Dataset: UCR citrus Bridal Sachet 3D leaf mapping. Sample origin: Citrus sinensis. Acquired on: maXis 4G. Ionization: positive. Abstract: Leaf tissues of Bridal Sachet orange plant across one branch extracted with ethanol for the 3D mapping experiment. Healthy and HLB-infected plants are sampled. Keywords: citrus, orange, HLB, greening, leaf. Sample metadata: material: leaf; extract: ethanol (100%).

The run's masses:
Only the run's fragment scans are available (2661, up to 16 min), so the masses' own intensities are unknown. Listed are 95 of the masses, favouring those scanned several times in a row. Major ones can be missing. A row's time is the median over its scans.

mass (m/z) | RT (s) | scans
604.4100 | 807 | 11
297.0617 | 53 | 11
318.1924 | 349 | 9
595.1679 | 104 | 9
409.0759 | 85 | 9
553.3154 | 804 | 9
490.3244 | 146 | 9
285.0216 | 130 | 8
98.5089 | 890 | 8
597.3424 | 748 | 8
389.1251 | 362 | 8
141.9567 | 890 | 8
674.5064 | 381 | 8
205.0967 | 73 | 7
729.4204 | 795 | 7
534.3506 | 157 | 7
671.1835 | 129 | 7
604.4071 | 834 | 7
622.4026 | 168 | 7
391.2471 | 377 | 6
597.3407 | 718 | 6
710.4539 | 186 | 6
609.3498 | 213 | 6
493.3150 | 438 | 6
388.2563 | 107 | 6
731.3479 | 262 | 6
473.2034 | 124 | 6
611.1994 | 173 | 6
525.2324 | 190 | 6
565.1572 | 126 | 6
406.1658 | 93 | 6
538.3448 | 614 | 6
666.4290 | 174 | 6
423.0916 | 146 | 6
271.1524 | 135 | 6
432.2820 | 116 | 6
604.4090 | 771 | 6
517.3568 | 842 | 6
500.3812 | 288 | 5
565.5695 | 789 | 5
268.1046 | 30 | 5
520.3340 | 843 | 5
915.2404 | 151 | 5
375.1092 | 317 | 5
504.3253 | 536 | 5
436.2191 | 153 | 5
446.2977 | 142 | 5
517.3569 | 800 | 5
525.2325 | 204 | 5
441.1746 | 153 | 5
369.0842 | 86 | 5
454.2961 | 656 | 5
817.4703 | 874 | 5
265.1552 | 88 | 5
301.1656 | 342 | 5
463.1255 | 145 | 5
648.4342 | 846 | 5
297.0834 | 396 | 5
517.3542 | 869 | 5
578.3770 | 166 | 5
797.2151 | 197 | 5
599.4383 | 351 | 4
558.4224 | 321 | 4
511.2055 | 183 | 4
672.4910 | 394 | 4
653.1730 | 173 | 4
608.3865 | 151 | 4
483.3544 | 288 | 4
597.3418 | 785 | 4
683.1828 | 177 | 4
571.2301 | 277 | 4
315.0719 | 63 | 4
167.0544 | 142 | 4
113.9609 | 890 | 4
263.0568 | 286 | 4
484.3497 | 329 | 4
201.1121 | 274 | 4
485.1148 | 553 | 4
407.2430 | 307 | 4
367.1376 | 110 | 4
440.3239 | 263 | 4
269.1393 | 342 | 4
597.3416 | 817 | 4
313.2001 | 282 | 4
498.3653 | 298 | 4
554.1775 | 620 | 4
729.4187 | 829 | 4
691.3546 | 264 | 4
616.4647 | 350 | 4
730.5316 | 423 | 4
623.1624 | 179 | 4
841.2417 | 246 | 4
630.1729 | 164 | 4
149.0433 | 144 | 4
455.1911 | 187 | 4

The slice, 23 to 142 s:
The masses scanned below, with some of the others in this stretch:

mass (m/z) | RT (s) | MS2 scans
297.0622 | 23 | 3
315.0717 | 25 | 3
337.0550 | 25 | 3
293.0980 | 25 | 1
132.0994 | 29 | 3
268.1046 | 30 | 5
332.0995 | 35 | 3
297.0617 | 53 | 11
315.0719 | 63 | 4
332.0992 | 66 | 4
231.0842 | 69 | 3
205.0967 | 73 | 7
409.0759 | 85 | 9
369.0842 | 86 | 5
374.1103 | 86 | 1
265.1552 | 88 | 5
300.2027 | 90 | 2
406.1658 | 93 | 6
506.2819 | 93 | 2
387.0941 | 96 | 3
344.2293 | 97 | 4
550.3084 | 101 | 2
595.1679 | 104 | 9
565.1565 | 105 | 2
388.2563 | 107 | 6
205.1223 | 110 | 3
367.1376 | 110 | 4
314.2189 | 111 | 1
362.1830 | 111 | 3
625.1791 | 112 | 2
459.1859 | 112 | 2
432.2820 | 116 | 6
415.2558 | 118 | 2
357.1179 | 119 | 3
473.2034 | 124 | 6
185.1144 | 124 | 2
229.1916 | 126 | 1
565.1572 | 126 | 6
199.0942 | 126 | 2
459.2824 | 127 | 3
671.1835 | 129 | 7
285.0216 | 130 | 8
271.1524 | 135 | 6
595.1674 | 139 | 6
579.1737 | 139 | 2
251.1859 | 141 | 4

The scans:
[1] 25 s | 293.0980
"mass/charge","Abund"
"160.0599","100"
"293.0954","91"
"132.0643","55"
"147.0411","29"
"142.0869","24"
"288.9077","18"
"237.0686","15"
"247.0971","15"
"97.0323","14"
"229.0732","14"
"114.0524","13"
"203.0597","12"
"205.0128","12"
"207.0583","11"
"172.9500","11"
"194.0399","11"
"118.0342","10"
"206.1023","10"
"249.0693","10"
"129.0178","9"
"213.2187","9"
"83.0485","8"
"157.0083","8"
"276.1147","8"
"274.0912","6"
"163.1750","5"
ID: [M+H]+ of C10H16N2O8; best candidate, uncertain: EDTA, O=C(O)CN(CCN(CC(=O)O)CC(=O)O)CC(=O)O. (p = 0.58).
Peak assignments: m/z 83.0485 C5H7O+; m/z 129.0178 C5H5O4+ loss of C5H12N2O4; m/z 132.0643 C5H10NO3+ loss of C5H7NO5; m/z 142.0869 C7H12NO2+ loss of C3H5NO6; m/z 160.0599 C6H10NO4+ loss of C4H7NO4; m/z 206.1023 C8H16NO5+ loss of C2HNO3; m/z 237.0686 C7H13N2O7+ loss of C3H4O; m/z 249.0693 C8H13N2O7+ loss of C2H4O; m/z 293.0954 precursor
Structure candidates for C10H16N2O8 [M+H]+, most likely first: EDTA, O=C(O)CN(CCN(CC(=O)O)CC(=O)O)CC(=O)O: 0.58; none of these: 0.42

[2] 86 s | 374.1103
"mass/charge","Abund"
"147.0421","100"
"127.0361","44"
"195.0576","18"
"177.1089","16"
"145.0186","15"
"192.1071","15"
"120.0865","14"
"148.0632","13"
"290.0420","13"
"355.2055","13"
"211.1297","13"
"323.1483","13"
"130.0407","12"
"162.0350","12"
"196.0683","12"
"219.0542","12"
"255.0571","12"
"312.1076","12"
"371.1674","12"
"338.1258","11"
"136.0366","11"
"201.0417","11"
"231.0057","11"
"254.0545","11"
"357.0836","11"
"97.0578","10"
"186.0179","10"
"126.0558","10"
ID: Ranked ion formulas (unconfirmed): C14H21N3O7P+ 0.16. Losses from the precursor: NH3 to 357.0836. Low-mass fragments fit 126.0558 C6H8NO2+.

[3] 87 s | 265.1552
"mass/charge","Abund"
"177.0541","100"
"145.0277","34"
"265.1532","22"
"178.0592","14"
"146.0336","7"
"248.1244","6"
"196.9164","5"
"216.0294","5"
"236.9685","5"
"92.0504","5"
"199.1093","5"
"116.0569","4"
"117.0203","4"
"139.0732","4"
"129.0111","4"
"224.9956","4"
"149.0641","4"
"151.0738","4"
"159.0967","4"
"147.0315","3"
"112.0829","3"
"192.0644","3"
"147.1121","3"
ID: Best structure, with high confidence: Feruloylputrescine, COc1cc(C=CC(=O)NCCCCN)ccc1O (C14H20N2O3, [M+H]+). (p = 0.93). Class: Cinnamic acids and derivatives.
Peak assignments: m/z 92.0504 C6H6N+ loss of C8H15NO3; m/z 145.0277 C9H5O2+; m/z 177.0541 C10H9O3+ feruloyl acylium; m/z 265.1532 precursor
Structure candidates for C14H20N2O3 [M+H]+, most likely first: Feruloylputrescine, COc1cc(C=CC(=O)NCCCCN)ccc1O: 0.93; none of these: 0.07

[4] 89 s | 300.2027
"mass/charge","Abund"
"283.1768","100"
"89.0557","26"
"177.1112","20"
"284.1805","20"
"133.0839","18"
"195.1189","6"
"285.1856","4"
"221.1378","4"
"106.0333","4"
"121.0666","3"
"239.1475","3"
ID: Tentative composition C12H30NO7+. Another ion of the same compound would help confirm this. (p = 0.79).
Peak assignments: m/z 133.0839 C6H13O3+; m/z 283.1768 C12H27O7+ loss of NH3

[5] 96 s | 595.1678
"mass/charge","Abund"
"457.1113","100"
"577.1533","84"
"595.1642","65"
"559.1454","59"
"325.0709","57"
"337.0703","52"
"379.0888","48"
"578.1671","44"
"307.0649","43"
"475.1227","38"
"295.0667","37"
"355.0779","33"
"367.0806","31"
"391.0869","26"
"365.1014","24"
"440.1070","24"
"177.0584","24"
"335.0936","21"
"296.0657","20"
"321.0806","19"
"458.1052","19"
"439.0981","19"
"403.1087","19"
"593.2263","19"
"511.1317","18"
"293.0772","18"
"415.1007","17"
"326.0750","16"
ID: The ion is C27H31O15+. (p = 1.00).
Peak assignments: m/z 293.0772 C18H13O4+; m/z 295.0667 C10H15O10+; m/z 307.0649 C11H15O10+; m/z 321.0806 C12H17O10+; m/z 325.0709 C18H13O6+; m/z 335.0936 C13H19O10+; m/z 337.0703 C19H13O6+; m/z 355.0779 C19H15O7+; m/z 365.1014 C21H17O6+; m/z 367.0806 C20H15O7+; m/z 379.0888 C14H19O12+; m/z 391.0869 C15H19O12+; m/z 403.1087 C13H23O14+ loss of C14H8O; m/z 415.1007 C21H19O9+ loss of C6H12O6; m/z 457.1113 C23H21O10+ loss of C4H10O5; m/z 475.1227 C23H23O11+ loss of C4H8O4; m/z 559.1454 C27H27O13+ loss of 2 H2O; m/z 577.1533 C27H29O14+ loss of H2O; m/z 595.1642 precursor

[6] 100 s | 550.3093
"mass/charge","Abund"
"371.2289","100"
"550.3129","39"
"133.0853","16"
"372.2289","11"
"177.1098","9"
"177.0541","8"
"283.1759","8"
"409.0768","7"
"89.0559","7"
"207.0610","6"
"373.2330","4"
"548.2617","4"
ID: The ion is C22H48NO14+. (p = 0.97).
Peak assignments: m/z 133.0853 C6H13O3+; m/z 177.0541 C10H9O3+; m/z 177.1098 C8H17O4+; m/z 283.1759 C12H27O7+

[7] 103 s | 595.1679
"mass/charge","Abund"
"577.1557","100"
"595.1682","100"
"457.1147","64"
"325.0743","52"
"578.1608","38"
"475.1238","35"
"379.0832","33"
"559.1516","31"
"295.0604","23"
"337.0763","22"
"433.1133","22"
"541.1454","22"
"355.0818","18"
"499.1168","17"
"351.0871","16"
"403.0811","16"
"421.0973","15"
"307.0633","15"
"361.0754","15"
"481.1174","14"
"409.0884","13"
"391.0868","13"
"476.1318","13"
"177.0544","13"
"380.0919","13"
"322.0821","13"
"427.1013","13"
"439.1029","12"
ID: Formula C27H30O15, ion [M+H]+. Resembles Vicenin 2 (O=c1cc(-c2ccc(O)cc2)oc2c(C3OC(CO)C(O)C(O)C3O)c(O)c(C3OC(CO)C(O)C(O)C3O)c(O)c12) but not peak for peak; possibly an isomer.
Peak assignments: m/z 295.0604 C17H11O5+; m/z 307.0633 C11H15O10+; m/z 325.0743 C11H17O11+; m/z 337.0763 C12H17O11+; m/z 351.0871 C20H15O6+; m/z 355.0818 C19H15O7+; m/z 361.0754 C14H17O11+; m/z 379.0832 C14H19O12+; m/z 391.0868 C15H19O12+; m/z 421.0973 C16H21O13+ loss of C11H10O2; m/z 427.1013 C22H19O9+ loss of C5H12O6; m/z 439.1029 C16H23O14+ loss of C11H8O; m/z 475.1238 C23H23O11+ loss of C4H8O4; m/z 481.1174 C18H25O15+ loss of C9H6; m/z 577.1557 C27H29O14+ loss of H2O; m/z 595.1682 precursor

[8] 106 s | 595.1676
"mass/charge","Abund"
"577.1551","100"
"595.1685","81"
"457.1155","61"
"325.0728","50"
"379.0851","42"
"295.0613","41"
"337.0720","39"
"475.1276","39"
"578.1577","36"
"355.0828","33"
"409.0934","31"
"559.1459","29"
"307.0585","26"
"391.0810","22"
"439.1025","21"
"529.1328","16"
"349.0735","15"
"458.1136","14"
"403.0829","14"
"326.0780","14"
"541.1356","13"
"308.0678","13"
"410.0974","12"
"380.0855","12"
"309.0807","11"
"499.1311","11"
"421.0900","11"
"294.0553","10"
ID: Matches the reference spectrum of Vicenin 2. Formula C27H30O15, ion [M+H]+, structure O=c1cc(-c2ccc(O)cc2)oc2c(C3OC(CO)C(O)C(O)C3O)c(O)c(C3OC(CO)C(O)C(O)C3O)c(O)c12.
Peak assignments: m/z 295.0613 C17H11O5+; m/z 307.0585 C18H11O5+; m/z 309.0807 C11H17O10+; m/z 325.0728 C11H17O11+; m/z 349.0735 C13H17O11+; m/z 379.0851 C14H19O12+; m/z 403.0829 C16H19O12+ loss of C11H12O3; m/z 409.0934 C15H21O13+ loss of C12H10O2; m/z 439.1025 C16H23O14+ loss of C11H8O; m/z 529.1328 C26H25O12+; m/z 541.1356 C27H25O12+ loss of 3 H2O; m/z 559.1459 C27H27O13+ loss of 2 H2O; m/z 577.1551 C27H29O14+ loss of H2O; m/z 595.1685 precursor

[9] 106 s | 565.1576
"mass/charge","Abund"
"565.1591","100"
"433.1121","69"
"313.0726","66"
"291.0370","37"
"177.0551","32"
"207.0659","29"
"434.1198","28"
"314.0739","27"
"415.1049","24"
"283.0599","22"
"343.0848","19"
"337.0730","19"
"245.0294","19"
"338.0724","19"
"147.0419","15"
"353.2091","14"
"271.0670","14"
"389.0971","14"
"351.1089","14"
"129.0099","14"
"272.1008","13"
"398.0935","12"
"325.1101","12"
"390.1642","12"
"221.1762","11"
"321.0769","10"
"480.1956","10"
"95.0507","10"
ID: The ion is C26H29O14+. (p = 0.91).
Peak assignments: m/z 147.0419 C9H7O2+; m/z 177.0551 C10H9O3+; m/z 207.0659 C11H11O4+; m/z 245.0294 C9H9O8+; m/z 271.0670 C8H15O10+; m/z 283.0599 C16H11O5+; m/z 321.0769 C19H13O5+; m/z 325.1101 C12H21O10+; m/z 337.0730 C12H17O11+; m/z 343.0848 C11H19O12+; m/z 389.0971 C23H17O6+; m/z 433.1121 C21H21O10+ loss of C5H8O4; m/z 565.1591 precursor

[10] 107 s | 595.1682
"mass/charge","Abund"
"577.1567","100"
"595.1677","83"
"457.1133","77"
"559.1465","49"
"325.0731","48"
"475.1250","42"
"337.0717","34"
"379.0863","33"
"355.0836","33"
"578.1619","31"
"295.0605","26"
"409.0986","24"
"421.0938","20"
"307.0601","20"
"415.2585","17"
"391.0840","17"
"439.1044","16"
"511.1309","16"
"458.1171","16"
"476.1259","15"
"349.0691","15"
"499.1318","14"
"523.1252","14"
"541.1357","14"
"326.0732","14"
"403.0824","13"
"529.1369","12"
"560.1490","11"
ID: Level 2: Vicenin 2 | C27H30O15 | [M+H]+ | OCC1OC(c2c(O)c(C3OC(CO)C(O)C(O)C3O)c3oc(-c4ccc(O)cc4)cc(=O)c3c2O)C(O)C(O)C1O.
Peak assignments: m/z 295.0605 C17H11O5+; m/z 307.0601 C18H11O5+; m/z 325.0731 C11H17O11+; m/z 337.0717 C19H13O6+; m/z 355.0836 C12H19O12+; m/z 379.0863 C14H19O12+; m/z 391.0840 C15H19O12+; m/z 403.0824 C16H19O12+ loss of C11H12O3; m/z 421.0938 C16H21O13+ loss of C11H10O2; m/z 439.1044 C16H23O14+ loss of C11H8O; m/z 475.1250 C23H23O11+ loss of C4H8O4; m/z 523.1252 C27H23O11+; m/z 529.1369 C26H25O12+; m/z 541.1357 C27H25O12+ loss of 3 H2O; m/z 559.1465 C27H27O13+ loss of 2 H2O; m/z 577.1567 C27H29O14+ loss of H2O; m/z 595.1677 precursor

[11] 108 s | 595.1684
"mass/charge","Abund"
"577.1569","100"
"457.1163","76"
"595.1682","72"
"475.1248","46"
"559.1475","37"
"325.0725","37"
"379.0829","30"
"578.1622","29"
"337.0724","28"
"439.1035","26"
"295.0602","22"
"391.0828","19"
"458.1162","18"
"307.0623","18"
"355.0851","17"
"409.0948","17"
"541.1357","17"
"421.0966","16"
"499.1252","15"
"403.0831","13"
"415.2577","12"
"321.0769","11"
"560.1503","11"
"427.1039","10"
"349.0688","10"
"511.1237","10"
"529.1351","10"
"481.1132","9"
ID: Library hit: Vicenin 2; C27H30O15; [M+H]+; O=c1cc(-c2ccc(O)cc2)oc2c(C3OC(CO)C(O)C(O)C3O)c(O)c(C3OC(CO)C(O)C(O)C3O)c(O)c12.
Peak assignments: m/z 295.0602 C17H11O5+; m/z 307.0623 C11H15O10+; m/z 321.0769 C19H13O5+; m/z 355.0851 C12H19O12+; m/z 379.0829 C14H19O12+; m/z 391.0828 C15H19O12+; m/z 403.0831 C16H19O12+ loss of C11H12O3; m/z 409.0948 C15H21O13+ loss of C12H10O2; m/z 421.0966 C16H21O13+ loss of C11H10O2; m/z 439.1035 C16H23O14+ loss of C11H8O; m/z 457.1163 C16H25O15+ loss of C11H6; m/z 475.1248 C23H23O11+ loss of C4H8O4; m/z 499.1252 C25H23O11+; m/z 511.1237 C26H23O11+; m/z 529.1351 C26H25O12+; m/z 541.1357 C27H25O12+ loss of 3 H2O; m/z 559.1475 C27H27O13+ loss of 2 H2O; m/z 577.1569 C27H29O14+ loss of H2O; m/z 595.1682 precursor

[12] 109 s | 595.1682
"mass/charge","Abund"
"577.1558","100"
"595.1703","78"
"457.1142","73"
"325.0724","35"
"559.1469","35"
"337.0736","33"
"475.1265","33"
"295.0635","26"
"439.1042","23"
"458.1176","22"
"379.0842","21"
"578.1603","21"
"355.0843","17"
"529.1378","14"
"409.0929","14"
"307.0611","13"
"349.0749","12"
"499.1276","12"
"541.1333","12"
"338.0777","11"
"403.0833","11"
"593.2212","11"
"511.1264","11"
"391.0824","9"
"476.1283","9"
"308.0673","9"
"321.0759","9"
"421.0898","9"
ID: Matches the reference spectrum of Vicenin 2. Formula C27H30O15, ion [M+H]+, structure O=c1cc(-c2ccc(O)cc2)oc2c(C3OC(CO)C(O)C(O)C3O)c(O)c(C3OC(CO)C(O)C(O)C3O)c(O)c12.
Peak assignments: m/z 295.0635 C10H15O10+; m/z 307.0611 C18H11O5+; m/z 321.0759 C19H13O5+; m/z 337.0736 C12H17O11+; m/z 349.0749 C13H17O11+; m/z 355.0843 C12H19O12+; m/z 379.0842 C14H19O12+; m/z 391.0824 C15H19O12+; m/z 403.0833 C16H19O12+ loss of C11H12O3; m/z 409.0929 C15H21O13+ loss of C12H10O2; m/z 439.1042 C16H23O14+ loss of C11H8O; m/z 511.1264 C26H23O11+; m/z 541.1333 C27H25O12+ loss of 3 H2O; m/z 559.1469 C27H27O13+ loss of 2 H2O; m/z 577.1558 C27H29O14+ loss of H2O; m/z 595.1703 precursor

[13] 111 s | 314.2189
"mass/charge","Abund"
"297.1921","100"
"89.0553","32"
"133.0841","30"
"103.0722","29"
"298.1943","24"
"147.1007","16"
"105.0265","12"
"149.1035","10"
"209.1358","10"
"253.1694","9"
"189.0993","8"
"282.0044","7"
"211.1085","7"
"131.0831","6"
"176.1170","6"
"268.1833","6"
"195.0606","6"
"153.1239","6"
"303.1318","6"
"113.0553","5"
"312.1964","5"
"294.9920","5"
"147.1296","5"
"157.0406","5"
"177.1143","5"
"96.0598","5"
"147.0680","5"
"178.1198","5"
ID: Tentative composition C13H32NO7+. A better scan would help confirm this. (p = 0.71).
Peak assignments: m/z 133.0841 C6H13O3+; m/z 147.1007 C7H15O3+; m/z 209.1358 C9H21O5+ loss of C4H11NO2; m/z 297.1921 C13H29O7+ loss of NH3
Structure candidates for C13H28O7 [M+NH4]+, most likely first: hexaethylene glycol monomethyl ether, COCCOCCOCCOCCOCCOCCO: 0.13; none of these: 0.87

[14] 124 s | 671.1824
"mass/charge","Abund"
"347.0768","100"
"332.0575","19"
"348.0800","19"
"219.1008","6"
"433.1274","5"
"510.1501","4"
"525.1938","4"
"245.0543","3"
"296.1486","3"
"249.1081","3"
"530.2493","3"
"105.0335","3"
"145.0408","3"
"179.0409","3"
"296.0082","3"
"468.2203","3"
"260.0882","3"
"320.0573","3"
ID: [M+H]+ of C29H34O18. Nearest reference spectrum Spinacetin 3-gentiobioside, COc1cc(-c2oc3cc(O)c(OC)c(O)c3c(=O)c2OC2OC(COC3OC(CO)C(O)C(O)C3O)C(O)C(O)C2O)ccc1O; the fit is partial, so an isomer is as likely.
Peak assignments: m/z 347.0768 C17H15O8+

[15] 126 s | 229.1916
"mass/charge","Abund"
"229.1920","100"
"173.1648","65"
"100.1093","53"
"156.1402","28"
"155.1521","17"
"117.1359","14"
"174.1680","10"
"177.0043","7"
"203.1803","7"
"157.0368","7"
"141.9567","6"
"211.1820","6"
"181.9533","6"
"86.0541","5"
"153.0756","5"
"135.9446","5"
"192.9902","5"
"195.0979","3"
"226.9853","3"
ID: Tentative composition C12H25N2O2+. A better scan would help confirm this.

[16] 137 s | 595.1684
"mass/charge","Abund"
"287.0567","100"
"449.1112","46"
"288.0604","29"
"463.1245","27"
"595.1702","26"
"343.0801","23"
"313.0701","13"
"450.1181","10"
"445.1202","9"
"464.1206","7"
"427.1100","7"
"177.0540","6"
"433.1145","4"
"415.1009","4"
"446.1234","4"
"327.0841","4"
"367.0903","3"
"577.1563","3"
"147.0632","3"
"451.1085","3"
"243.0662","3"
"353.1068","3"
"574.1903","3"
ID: The ion is C27H31O15+. (p = 1.00).
Peak assignments: m/z 177.0540 C10H9O3+; m/z 287.0567 C15H11O6+; m/z 313.0701 C17H13O6+; m/z 343.0801 C18H15O7+; m/z 427.1100 C15H23O14+ loss of C12H8O; m/z 445.1202 C15H25O15+ loss of C12H6; m/z 463.1245 C22H23O11+ loss of C5H8O4; m/z 595.1702 precursor

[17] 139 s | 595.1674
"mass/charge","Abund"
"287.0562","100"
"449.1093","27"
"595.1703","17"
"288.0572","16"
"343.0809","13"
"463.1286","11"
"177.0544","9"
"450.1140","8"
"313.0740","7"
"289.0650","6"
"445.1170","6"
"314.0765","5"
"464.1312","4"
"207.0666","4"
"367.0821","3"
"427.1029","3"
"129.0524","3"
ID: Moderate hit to kaempferol-3-O-rutinoside, CC1OC(OCC2OC(Oc3c(-c4ccc(O)cc4)oc4cc(O)cc(O)c4c3=O)C(O)C(O)C2O)C(O)C(O)C1O; C27H30O15 as [M+H]+. The formula is firmer than the structure.
Peak assignments: m/z 287.0562 C15H11O6+; m/z 449.1093 C21H21O11+ loss of C6H10O4; m/z 595.1703 precursor

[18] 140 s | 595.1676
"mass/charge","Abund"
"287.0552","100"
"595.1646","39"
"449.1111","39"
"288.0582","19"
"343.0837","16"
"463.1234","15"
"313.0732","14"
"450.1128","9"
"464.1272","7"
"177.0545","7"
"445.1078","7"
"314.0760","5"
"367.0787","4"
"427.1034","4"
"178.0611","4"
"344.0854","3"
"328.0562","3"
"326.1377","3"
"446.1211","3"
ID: The ion is C27H31O15+. (p = 1.00). Class: Flavonoids.
Peak assignments: m/z 177.0545 C10H9O3+; m/z 287.0552 C15H11O6+; m/z 313.0732 C10H17O11+; m/z 343.0837 C11H19O12+; m/z 367.0787 C20H15O7+; m/z 445.1078 C22H21O10+ loss of C5H10O5; m/z 463.1234 C22H23O11+ loss of C5H8O4; m/z 595.1646 precursor

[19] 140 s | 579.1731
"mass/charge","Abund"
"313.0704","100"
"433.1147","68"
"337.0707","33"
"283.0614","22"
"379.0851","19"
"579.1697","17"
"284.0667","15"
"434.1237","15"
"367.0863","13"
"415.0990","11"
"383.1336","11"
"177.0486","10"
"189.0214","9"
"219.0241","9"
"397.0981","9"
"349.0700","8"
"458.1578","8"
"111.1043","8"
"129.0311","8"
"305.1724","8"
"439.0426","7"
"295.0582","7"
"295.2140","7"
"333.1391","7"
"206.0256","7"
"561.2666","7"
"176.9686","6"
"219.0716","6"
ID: Vitexin-2''-O-rhamnoside, CC1OC(OC2C(c3c(O)cc(O)c4c(=O)cc(-c5ccc(O)cc5)oc34)OC(CO)C(O)C2O)C(O)C(O)C1O or a close isomer (C27H30O14, [M+H]+). (p = 0.93).
Peak assignments: m/z 283.0614 C16H11O5+; m/z 295.0582 C17H11O5+; m/z 305.1724 C18H25O4+; m/z 313.0704 C17H13O6+; m/z 337.0707 C19H13O6+; m/z 367.0863 C13H19O12+; m/z 379.0851 C14H19O12+; m/z 383.1336 C18H23O9+ loss of C9H8O5; m/z 397.0981 C14H21O13+ loss of C13H10O; m/z 415.0990 C21H19O9+ loss of C6H12O5; m/z 433.1147 C21H21O10+ loss of C6H10O4; m/z 579.1697 precursor
Structure candidates for C27H30O14 [M+H]+, most likely first: Vitexin-2''-O-rhamnoside, CC1OC(OC2C(c3c(O)cc(O)c4c(=O)cc(-c5ccc(O)cc5)oc34)OC(CO)C(O)C2O)C(O)C(O)C1O: 0.46; none of these: 0.54

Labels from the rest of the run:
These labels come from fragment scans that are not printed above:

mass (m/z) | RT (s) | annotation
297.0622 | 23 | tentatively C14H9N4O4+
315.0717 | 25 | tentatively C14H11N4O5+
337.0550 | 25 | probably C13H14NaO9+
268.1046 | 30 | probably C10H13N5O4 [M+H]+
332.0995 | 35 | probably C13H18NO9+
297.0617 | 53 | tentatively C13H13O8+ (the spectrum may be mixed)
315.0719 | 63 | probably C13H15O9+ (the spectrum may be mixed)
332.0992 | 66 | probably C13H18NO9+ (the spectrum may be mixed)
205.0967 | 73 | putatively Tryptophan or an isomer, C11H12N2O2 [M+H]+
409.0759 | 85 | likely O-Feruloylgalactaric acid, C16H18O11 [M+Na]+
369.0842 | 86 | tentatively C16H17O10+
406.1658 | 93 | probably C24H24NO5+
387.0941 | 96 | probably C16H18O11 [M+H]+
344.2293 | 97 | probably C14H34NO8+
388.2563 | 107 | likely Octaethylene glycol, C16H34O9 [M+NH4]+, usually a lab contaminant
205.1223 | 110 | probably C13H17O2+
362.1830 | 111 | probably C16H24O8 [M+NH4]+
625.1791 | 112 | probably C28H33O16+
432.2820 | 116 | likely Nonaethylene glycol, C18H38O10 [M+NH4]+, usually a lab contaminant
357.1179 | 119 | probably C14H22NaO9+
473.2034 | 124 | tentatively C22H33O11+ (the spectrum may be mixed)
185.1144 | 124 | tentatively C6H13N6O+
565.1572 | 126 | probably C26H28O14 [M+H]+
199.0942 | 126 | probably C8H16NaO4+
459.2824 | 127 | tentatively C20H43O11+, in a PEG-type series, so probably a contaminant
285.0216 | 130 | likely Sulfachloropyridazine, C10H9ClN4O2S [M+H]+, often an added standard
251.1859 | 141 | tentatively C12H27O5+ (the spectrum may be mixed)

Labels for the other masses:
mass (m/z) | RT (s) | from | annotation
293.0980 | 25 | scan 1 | tentatively EDTA, C10H16N2O8 [M+H]+, usually a lab contaminant
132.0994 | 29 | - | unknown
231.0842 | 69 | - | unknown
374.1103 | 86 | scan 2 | unknown
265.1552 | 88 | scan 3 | Feruloylputrescine, C14H20N2O3 [M+H]+
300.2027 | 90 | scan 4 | tentatively C12H30NO7+
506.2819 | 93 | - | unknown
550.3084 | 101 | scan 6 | C22H48NO14+
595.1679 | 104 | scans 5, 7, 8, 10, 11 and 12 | putatively Vicenin 2, C27H30O15 [M+H]+
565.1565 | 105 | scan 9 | C26H29O14+
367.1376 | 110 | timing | probably [M+Na]+ of the molecule that gives 362.1830 (C16H24O8)
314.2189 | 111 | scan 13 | tentatively C13H32NO7+, in a PEG-type series, so probably a contaminant
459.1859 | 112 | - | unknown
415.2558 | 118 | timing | probably [M+H]+ of the molecule that gives 432.2820 (likely Nonaethylene glycol), usually a lab contaminant
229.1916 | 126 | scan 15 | tentatively C12H25N2O2+
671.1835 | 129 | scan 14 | tentatively Spinacetin 3-gentiobioside or an isomer, C29H34O18 [M+H]+
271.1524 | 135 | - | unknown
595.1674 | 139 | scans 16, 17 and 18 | tentatively kaempferol-3-O-rutinoside or an isomer, C27H30O15 [M+H]+
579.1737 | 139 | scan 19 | Vitexin-2''-O-rhamnoside or an isomer, C27H30O14 [M+H]+

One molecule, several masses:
- At 111 s, 2 masses probably come from one molecule, C16H24O8: 362.1830 [M+NH4]+ and 367.1376 [M+Na]+.
- At 116 s, 2 masses probably come from one molecule, likely Nonaethylene glycol (C18H38O10), usually a lab contaminant: 432.2820 [M+NH4]+ and 415.2558 [M+H]+.